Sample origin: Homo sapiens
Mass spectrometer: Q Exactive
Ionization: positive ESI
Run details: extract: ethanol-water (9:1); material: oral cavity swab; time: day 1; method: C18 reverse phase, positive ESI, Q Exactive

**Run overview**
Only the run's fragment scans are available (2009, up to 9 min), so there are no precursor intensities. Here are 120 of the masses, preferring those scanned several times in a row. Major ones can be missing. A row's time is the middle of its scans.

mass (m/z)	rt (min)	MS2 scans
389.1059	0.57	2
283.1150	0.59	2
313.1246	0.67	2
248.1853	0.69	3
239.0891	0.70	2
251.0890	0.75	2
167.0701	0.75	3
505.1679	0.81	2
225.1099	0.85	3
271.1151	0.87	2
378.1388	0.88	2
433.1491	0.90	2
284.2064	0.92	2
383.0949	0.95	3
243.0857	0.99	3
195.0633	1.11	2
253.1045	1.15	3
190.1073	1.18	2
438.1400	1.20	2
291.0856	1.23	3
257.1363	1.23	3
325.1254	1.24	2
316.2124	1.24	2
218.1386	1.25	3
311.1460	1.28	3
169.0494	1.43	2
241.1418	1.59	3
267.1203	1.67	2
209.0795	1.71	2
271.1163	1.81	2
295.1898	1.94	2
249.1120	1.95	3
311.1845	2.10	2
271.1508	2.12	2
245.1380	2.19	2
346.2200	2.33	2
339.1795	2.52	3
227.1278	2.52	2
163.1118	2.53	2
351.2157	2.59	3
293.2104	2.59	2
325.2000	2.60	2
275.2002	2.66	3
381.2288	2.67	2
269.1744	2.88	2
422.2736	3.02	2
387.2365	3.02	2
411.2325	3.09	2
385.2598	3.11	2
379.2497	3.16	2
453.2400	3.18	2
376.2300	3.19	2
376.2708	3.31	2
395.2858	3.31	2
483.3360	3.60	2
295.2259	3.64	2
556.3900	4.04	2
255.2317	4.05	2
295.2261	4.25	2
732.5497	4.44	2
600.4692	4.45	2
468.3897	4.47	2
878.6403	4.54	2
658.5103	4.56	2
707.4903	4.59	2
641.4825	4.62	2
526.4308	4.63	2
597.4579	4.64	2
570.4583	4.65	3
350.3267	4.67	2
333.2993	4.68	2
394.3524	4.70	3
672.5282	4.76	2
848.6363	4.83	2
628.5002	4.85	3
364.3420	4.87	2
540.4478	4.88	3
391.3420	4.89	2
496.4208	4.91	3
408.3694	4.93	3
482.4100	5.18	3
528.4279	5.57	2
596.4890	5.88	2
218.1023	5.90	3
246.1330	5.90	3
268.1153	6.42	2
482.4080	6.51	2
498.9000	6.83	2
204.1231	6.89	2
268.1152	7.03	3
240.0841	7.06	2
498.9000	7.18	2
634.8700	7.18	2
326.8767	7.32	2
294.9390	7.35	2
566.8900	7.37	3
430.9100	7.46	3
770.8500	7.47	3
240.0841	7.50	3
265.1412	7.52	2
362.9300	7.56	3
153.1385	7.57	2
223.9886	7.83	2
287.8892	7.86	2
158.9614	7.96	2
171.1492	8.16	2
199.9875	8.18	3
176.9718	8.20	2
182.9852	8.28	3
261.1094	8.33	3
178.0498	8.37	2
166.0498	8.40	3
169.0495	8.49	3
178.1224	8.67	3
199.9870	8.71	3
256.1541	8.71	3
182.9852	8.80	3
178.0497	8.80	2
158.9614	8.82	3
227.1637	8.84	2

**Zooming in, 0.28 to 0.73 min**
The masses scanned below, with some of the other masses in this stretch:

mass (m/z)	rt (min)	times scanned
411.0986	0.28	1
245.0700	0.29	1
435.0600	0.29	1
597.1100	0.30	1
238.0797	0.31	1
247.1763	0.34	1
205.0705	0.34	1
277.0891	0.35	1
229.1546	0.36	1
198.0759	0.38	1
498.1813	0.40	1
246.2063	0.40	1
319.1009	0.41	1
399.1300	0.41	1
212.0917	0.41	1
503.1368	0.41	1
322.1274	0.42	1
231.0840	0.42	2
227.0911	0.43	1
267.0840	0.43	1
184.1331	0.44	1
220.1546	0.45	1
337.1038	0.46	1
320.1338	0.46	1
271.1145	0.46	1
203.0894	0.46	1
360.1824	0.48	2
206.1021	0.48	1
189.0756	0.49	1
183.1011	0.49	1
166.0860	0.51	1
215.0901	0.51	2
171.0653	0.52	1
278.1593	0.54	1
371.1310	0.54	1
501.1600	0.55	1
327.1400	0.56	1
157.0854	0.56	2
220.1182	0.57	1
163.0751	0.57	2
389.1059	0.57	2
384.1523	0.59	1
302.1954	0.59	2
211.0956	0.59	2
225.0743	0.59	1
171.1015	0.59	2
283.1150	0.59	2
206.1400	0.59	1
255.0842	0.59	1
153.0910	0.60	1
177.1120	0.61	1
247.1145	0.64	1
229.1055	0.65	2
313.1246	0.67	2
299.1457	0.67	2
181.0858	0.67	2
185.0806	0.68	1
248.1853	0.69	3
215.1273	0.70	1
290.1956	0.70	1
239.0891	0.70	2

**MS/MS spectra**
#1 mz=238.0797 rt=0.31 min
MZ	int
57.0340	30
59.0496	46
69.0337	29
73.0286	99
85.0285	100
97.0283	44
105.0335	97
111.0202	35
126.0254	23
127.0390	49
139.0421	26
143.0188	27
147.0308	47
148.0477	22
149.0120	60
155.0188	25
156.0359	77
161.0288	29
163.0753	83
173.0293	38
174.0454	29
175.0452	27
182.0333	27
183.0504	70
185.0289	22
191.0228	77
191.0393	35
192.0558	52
Formula only (level 4): C8H10F3N3O2, [M+H]+.

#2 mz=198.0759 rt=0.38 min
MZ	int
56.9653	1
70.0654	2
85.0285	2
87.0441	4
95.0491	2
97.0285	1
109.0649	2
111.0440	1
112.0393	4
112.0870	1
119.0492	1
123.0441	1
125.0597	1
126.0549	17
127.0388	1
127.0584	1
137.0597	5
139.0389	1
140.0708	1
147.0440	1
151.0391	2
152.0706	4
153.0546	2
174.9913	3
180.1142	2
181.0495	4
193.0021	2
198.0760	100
The ion is C9H12NO4+. (p = 1.00)

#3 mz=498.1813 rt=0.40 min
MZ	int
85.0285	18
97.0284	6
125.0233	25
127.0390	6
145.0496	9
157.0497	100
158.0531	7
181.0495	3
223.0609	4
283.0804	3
Fragment formulas: 157.0497 C7H9O4+, 145.0496 C6H9O4+, 85.0285 C4H5O2+. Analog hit: Orcinol gentiobioside | Cc1cc(O)cc(OC2OC(COC3OC(CO)C(O)C(O)C3O)C(O)C(O)C2O)c1 | [M+NH4]+ | delta +31.9898 | +O2. 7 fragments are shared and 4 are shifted. Ion C19H32NO14+, neutral C19H28O14. The scaffold is a hypothesis.

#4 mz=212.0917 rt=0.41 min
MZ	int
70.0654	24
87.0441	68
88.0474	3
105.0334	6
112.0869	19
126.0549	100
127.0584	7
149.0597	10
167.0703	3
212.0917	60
The ion is C10H14NO4+. (p = 0.99). Likely class: Pyridines and derivatives.
Ranked candidates for C10H13NO4 [M+H]+:
- 4-(3-hydroxy-2-methyl-4-oxo-1-pyridinyl)butanoic acid, Cc1c(O)c(=O)ccn1CCCC(=O)O (27%)
- not listed (73%)

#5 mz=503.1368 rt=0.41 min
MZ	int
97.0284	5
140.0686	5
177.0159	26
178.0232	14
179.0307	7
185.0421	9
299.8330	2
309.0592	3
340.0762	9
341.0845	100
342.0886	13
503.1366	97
Comes out with scan 3, and the two masses fit one molecule, C19H28O14, as [M+NH4]+ there and [M+Na]+ here. So this ion is probably C19H28NaO14+.
Ranked candidates for C19H28O14 [M+Na]+:
- COc1cc(O)cc(OC2OC(CO)C(O)C(O)C2O)c1OC1OC(CO)C(O)C(O)C1O (in silico) (11%)
- COc1c(OC2OC(CO)C(O)C(O)C2O)ccc(OC2OC(CO)C(O)C(O)C2O)c1O (in silico) (4%)
- COc1cc(OC2OC(CO)C(O)C(O)C2O)cc(O)c1OC1OC(CO)C(O)C(O)C1O (in silico) (4%)
- not listed (81%)

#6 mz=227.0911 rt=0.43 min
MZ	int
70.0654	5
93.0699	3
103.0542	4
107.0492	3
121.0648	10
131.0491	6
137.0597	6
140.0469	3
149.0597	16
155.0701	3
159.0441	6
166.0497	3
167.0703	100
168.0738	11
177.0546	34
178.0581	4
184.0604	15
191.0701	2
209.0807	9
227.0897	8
Assigned product ions: 177.0546 C10H9O3+, 167.0703 C9H11O3+, 149.0597 C9H9O2+, 121.0648 C8H9O+. C11H15O5+; most likely C11H14O5 as [M+H]+. No structure assigned. (p = 0.98)

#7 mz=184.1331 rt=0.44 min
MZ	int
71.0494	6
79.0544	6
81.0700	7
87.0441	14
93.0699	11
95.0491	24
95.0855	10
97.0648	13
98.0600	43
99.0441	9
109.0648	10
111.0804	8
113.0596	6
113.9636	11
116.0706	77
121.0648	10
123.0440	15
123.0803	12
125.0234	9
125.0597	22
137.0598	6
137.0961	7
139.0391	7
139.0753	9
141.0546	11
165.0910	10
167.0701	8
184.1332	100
C10H18NO2+; most likely C10H17NO2 as [M+H]+. No structure assigned. (p = 0.90)

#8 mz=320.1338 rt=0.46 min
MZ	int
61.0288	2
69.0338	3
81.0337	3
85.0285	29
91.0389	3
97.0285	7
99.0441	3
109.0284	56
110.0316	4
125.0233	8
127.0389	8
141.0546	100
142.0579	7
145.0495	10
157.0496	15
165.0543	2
Fragments: 141.0546 C7H9O3+, 109.0284 C6H5O2+, 85.0285 C4H5O2+. C13H22NO8+; most likely C13H18O8 as [M+NH4]+. No structure assigned. (p = 1.00). Likely class: Organooxygen compounds.
Ranked candidates for C13H18O8 [M+NH4]+:
- Methoxybenzenediol + O-Hex, COc1cc(O)ccc1OC1OC(CO)C(O)C(O)C1O (26%)
- COc1cc(O)cc(OC2OC(CO)C(O)C(O)C2O)c1 (13%)
- Tachioside, COc1cc(OC2OC(CO)C(O)C(O)C2O)ccc1O (12%)
- COc1ccc(O)c(OC2OC(CO)C(O)C(O)C2O)c1 (7%)
- COc1c(O)cccc1OC1OC(CO)C(O)C(O)C1O (6%)
- not listed (36%)

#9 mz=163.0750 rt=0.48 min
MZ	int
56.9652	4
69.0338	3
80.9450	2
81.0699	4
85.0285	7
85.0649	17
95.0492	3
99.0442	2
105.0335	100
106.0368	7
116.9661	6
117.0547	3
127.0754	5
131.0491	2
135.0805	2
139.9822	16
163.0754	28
The ion is C10H11O2+. (p = 1.00)

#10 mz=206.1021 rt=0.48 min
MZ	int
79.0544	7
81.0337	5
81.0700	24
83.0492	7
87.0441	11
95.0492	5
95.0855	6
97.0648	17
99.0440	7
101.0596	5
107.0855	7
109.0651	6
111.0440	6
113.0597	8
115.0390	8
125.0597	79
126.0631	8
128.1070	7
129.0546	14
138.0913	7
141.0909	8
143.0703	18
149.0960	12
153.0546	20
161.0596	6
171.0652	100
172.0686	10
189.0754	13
C8H16NO5+; most likely C8H12O5 as [M+NH4]+. No structure assigned. (p = 0.99)

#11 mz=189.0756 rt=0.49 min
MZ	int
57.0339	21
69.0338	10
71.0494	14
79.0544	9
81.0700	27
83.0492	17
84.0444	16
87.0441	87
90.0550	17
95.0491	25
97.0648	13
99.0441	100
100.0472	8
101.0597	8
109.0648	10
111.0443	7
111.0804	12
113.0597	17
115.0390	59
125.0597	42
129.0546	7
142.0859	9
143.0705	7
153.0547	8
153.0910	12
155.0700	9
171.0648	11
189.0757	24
Comes out with scan 10, and the two masses fit one molecule, C8H12O5, as [M+NH4]+ there and [M+H]+ here. The ion is then C8H13O5+.

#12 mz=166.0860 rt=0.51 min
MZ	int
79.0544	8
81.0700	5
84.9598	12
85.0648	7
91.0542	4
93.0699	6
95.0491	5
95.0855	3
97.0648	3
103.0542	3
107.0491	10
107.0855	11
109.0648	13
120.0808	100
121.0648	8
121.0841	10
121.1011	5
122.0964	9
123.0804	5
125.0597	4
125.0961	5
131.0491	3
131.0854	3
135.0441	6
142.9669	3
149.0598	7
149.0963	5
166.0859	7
Fragments: 120.0808 C8H10N+, 109.0648 C7H9O+, 107.0855 C8H11+, 107.0491 C7H7O+. C9H12NO2+; most likely C9H11NO2 as [M+H]+. No structure assigned. (p = 1.00).
Ranked candidates for C9H11NO2 [M+H]+:
- Phenylalanine, NC(Cc1ccccc1)C(=O)O (44%)
- not listed (56%)

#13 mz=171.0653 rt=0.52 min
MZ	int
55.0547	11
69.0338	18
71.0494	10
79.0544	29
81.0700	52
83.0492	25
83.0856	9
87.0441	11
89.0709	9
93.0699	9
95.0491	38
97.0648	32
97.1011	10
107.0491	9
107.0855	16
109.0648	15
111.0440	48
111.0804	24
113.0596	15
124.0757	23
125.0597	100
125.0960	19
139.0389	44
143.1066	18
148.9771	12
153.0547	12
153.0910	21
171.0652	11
Appears at about the same time as scan 10, and the two masses fit one molecule, C8H12O5, as [M+NH4]+ there and [M+H-H2O]+ here. So this ion is probably C8H11O4+.

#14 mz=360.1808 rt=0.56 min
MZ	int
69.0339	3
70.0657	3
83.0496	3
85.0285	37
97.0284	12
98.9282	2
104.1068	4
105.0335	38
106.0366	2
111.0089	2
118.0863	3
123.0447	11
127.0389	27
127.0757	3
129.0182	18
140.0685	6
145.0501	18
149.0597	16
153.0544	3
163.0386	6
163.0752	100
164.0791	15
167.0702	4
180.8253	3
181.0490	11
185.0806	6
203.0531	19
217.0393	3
The ion is C20H26NO5+. This scan alone may not settle the call. (p = 0.96)

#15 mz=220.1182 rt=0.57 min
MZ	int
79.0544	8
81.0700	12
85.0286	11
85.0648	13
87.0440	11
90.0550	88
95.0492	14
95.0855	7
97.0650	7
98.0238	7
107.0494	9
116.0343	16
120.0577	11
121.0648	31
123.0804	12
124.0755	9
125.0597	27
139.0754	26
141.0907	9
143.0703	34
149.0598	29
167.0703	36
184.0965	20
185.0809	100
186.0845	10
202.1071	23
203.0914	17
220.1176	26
C9H18NO5+; most likely C9H17NO5 as [M+H]+. No structure assigned. (p = 0.79).
Ranked candidates for C9H17NO5 [M+H]+:
- pantothenic acid, CC(C)(CO)C(O)C(=O)NCCC(=O)O (28%)
- not listed (72%)

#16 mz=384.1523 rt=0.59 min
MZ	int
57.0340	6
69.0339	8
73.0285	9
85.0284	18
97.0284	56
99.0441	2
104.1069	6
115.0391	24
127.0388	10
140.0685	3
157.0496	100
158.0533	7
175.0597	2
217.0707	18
C14H26NO11+; most likely C14H22O11 as [M+NH4]+. No structure assigned. (p = 0.99) Likely class: Organooxygen compounds.

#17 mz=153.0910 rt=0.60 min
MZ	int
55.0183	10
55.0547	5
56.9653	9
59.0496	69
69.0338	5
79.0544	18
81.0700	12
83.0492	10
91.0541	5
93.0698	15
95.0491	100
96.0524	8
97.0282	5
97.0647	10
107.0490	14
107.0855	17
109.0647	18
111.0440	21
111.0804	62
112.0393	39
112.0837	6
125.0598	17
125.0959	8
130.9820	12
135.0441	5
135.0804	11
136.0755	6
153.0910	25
The ion is C9H13O2+. (p = 1.00)

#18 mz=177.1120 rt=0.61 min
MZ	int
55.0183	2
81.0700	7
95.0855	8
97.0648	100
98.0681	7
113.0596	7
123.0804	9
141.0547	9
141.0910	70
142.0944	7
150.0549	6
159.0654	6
C8H17O4+; most likely C8H16O4 as [M+H]+. No structure assigned. (p = 0.95).
Ranked candidates for C8H16O4 [M+H]+:
- CC(O)C1(O)CCC(O)OC1C (in silico) (18%)
- 2,3-Dihydropyrenophorolic acid, CC(O)CCC(O)CCC(=O)O (4%)
- not listed (78%)

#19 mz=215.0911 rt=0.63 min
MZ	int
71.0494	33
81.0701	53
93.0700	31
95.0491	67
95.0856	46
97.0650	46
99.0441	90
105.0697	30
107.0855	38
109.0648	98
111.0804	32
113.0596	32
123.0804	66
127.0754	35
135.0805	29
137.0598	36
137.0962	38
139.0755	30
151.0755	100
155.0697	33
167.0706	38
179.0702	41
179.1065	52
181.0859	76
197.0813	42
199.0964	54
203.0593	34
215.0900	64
Assigned product ions: 151.0755 C9H11O2+, 109.0648 C7H9O+. Ion formula probably C10H15O5+. (p = 0.58)

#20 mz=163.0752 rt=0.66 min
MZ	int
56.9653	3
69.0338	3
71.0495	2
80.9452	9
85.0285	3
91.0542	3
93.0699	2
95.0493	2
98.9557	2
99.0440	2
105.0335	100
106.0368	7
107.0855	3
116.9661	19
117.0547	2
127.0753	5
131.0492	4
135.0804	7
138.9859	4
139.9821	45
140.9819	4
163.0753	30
The ion is C10H11O2+. (p = 0.95).
Ranked candidates for C10H10O2 [M+H]+:
- Benzoylacetone, CC(=O)CC(=O)c1ccccc1 (14%)
- Allyl benzoate, C=CCOC(=O)c1ccccc1 (3%)
- not listed (83%)

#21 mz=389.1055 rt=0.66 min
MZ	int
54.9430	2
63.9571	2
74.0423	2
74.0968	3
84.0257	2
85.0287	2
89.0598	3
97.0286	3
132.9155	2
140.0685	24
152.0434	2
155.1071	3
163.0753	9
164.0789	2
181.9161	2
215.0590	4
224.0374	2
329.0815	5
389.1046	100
Elutes with scan 16, and the two masses fit one molecule, C14H22O11, as [M+NH4]+ there and [M+Na]+ here. The ion is then C14H22NaO11+.

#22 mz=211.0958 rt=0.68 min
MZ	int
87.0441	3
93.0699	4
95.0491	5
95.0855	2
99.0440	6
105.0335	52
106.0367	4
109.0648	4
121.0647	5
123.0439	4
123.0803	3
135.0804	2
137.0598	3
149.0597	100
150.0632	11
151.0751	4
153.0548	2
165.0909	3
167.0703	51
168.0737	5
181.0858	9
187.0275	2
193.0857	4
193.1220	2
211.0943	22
Ion formula probably C11H15O4+. (p = 0.90)

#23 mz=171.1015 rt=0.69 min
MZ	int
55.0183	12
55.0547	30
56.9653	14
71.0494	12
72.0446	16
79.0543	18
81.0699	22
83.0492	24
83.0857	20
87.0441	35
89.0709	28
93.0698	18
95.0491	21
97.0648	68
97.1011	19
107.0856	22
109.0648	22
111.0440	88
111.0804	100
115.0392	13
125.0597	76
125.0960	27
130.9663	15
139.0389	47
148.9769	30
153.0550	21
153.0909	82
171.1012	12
The ion is C9H15O3+. (p = 1.00)

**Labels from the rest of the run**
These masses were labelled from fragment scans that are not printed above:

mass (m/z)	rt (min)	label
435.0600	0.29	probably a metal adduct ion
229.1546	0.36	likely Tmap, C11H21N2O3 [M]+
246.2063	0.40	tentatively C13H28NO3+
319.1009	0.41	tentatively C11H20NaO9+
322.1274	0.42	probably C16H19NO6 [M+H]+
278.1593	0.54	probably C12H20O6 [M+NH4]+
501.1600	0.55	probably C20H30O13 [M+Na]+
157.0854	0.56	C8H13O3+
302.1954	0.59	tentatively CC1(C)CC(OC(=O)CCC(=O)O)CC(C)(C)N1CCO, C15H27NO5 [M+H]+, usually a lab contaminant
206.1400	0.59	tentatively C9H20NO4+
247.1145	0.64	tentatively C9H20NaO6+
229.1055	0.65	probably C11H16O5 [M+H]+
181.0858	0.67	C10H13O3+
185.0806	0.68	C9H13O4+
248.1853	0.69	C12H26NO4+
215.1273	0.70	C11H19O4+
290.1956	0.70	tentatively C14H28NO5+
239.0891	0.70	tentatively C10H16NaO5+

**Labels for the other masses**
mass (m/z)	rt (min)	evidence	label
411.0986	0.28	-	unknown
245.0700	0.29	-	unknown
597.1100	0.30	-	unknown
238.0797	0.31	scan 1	probably C8H10F3N3O2 [M+H]+
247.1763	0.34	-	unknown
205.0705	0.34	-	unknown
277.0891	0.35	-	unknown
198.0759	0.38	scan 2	C9H12NO4+
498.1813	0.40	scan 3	probably C19H28O14 [M+NH4]+
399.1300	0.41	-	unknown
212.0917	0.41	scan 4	C10H14NO4+
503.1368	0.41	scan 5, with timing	probably [M+Na]+ of the molecule that gives 498.1813 (C19H28O14)
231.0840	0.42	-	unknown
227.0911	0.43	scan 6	probably C11H14O5 [M+H]+
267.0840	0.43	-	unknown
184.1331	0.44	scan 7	probably C10H17NO2 [M+H]+
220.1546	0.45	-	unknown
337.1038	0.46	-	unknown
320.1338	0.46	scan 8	probably C13H18O8 [M+NH4]+
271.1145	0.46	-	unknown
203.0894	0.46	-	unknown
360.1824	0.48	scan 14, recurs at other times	probably C20H26NO5+ (perhaps background, or a peak's tail)
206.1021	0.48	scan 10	probably C8H12O5 [M+NH4]+
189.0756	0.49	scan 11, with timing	probably [M+H]+ of the molecule that gives 206.1021 (C8H12O5)
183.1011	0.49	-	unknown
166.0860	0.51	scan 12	probably C9H11NO2 [M+H]+
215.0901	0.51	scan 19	tentatively C10H15O5+
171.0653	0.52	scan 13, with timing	probably [M+H-H2O]+ of the molecule that gives 206.1021 (C8H12O5)
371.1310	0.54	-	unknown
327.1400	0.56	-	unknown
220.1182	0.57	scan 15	probably C9H17NO5 [M+H]+
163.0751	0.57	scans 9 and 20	C10H11O2+
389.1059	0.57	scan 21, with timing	probably [M+Na]+ of the molecule that gives 384.1523 (C14H22O11)
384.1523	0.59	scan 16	probably C14H22O11 [M+NH4]+
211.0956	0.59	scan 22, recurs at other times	tentatively C11H15O4+ (perhaps background, or a peak's tail)
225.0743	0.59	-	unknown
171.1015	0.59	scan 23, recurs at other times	C9H15O3+ (perhaps background, or a peak's tail)
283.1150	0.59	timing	probably [M+Na]+ of the molecule that gives 278.1593 (C12H20O6)
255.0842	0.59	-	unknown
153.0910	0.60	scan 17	C9H13O2+
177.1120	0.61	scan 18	probably C8H16O4 [M+H]+
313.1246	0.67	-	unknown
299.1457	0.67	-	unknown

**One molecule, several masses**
- At 0.40 min, 2 masses probably come from one molecule, C19H28O14: 498.1813 [M+NH4]+ and 503.1368 [M+Na]+.
- At 0.48 min, 3 masses probably come from one molecule, C8H12O5: 206.1021 [M+NH4]+, 189.0756 [M+H]+ and 171.0653 [M+H-H2O]+.
- At 0.54 min, 2 masses probably come from one molecule, C12H20O6: 278.1593 [M+NH4]+ and 283.1150 [M+Na]+.
- At 0.59 min, 2 masses probably come from one molecule, C14H22O11: 384.1523 [M+NH4]+ and 389.1059 [M+Na]+.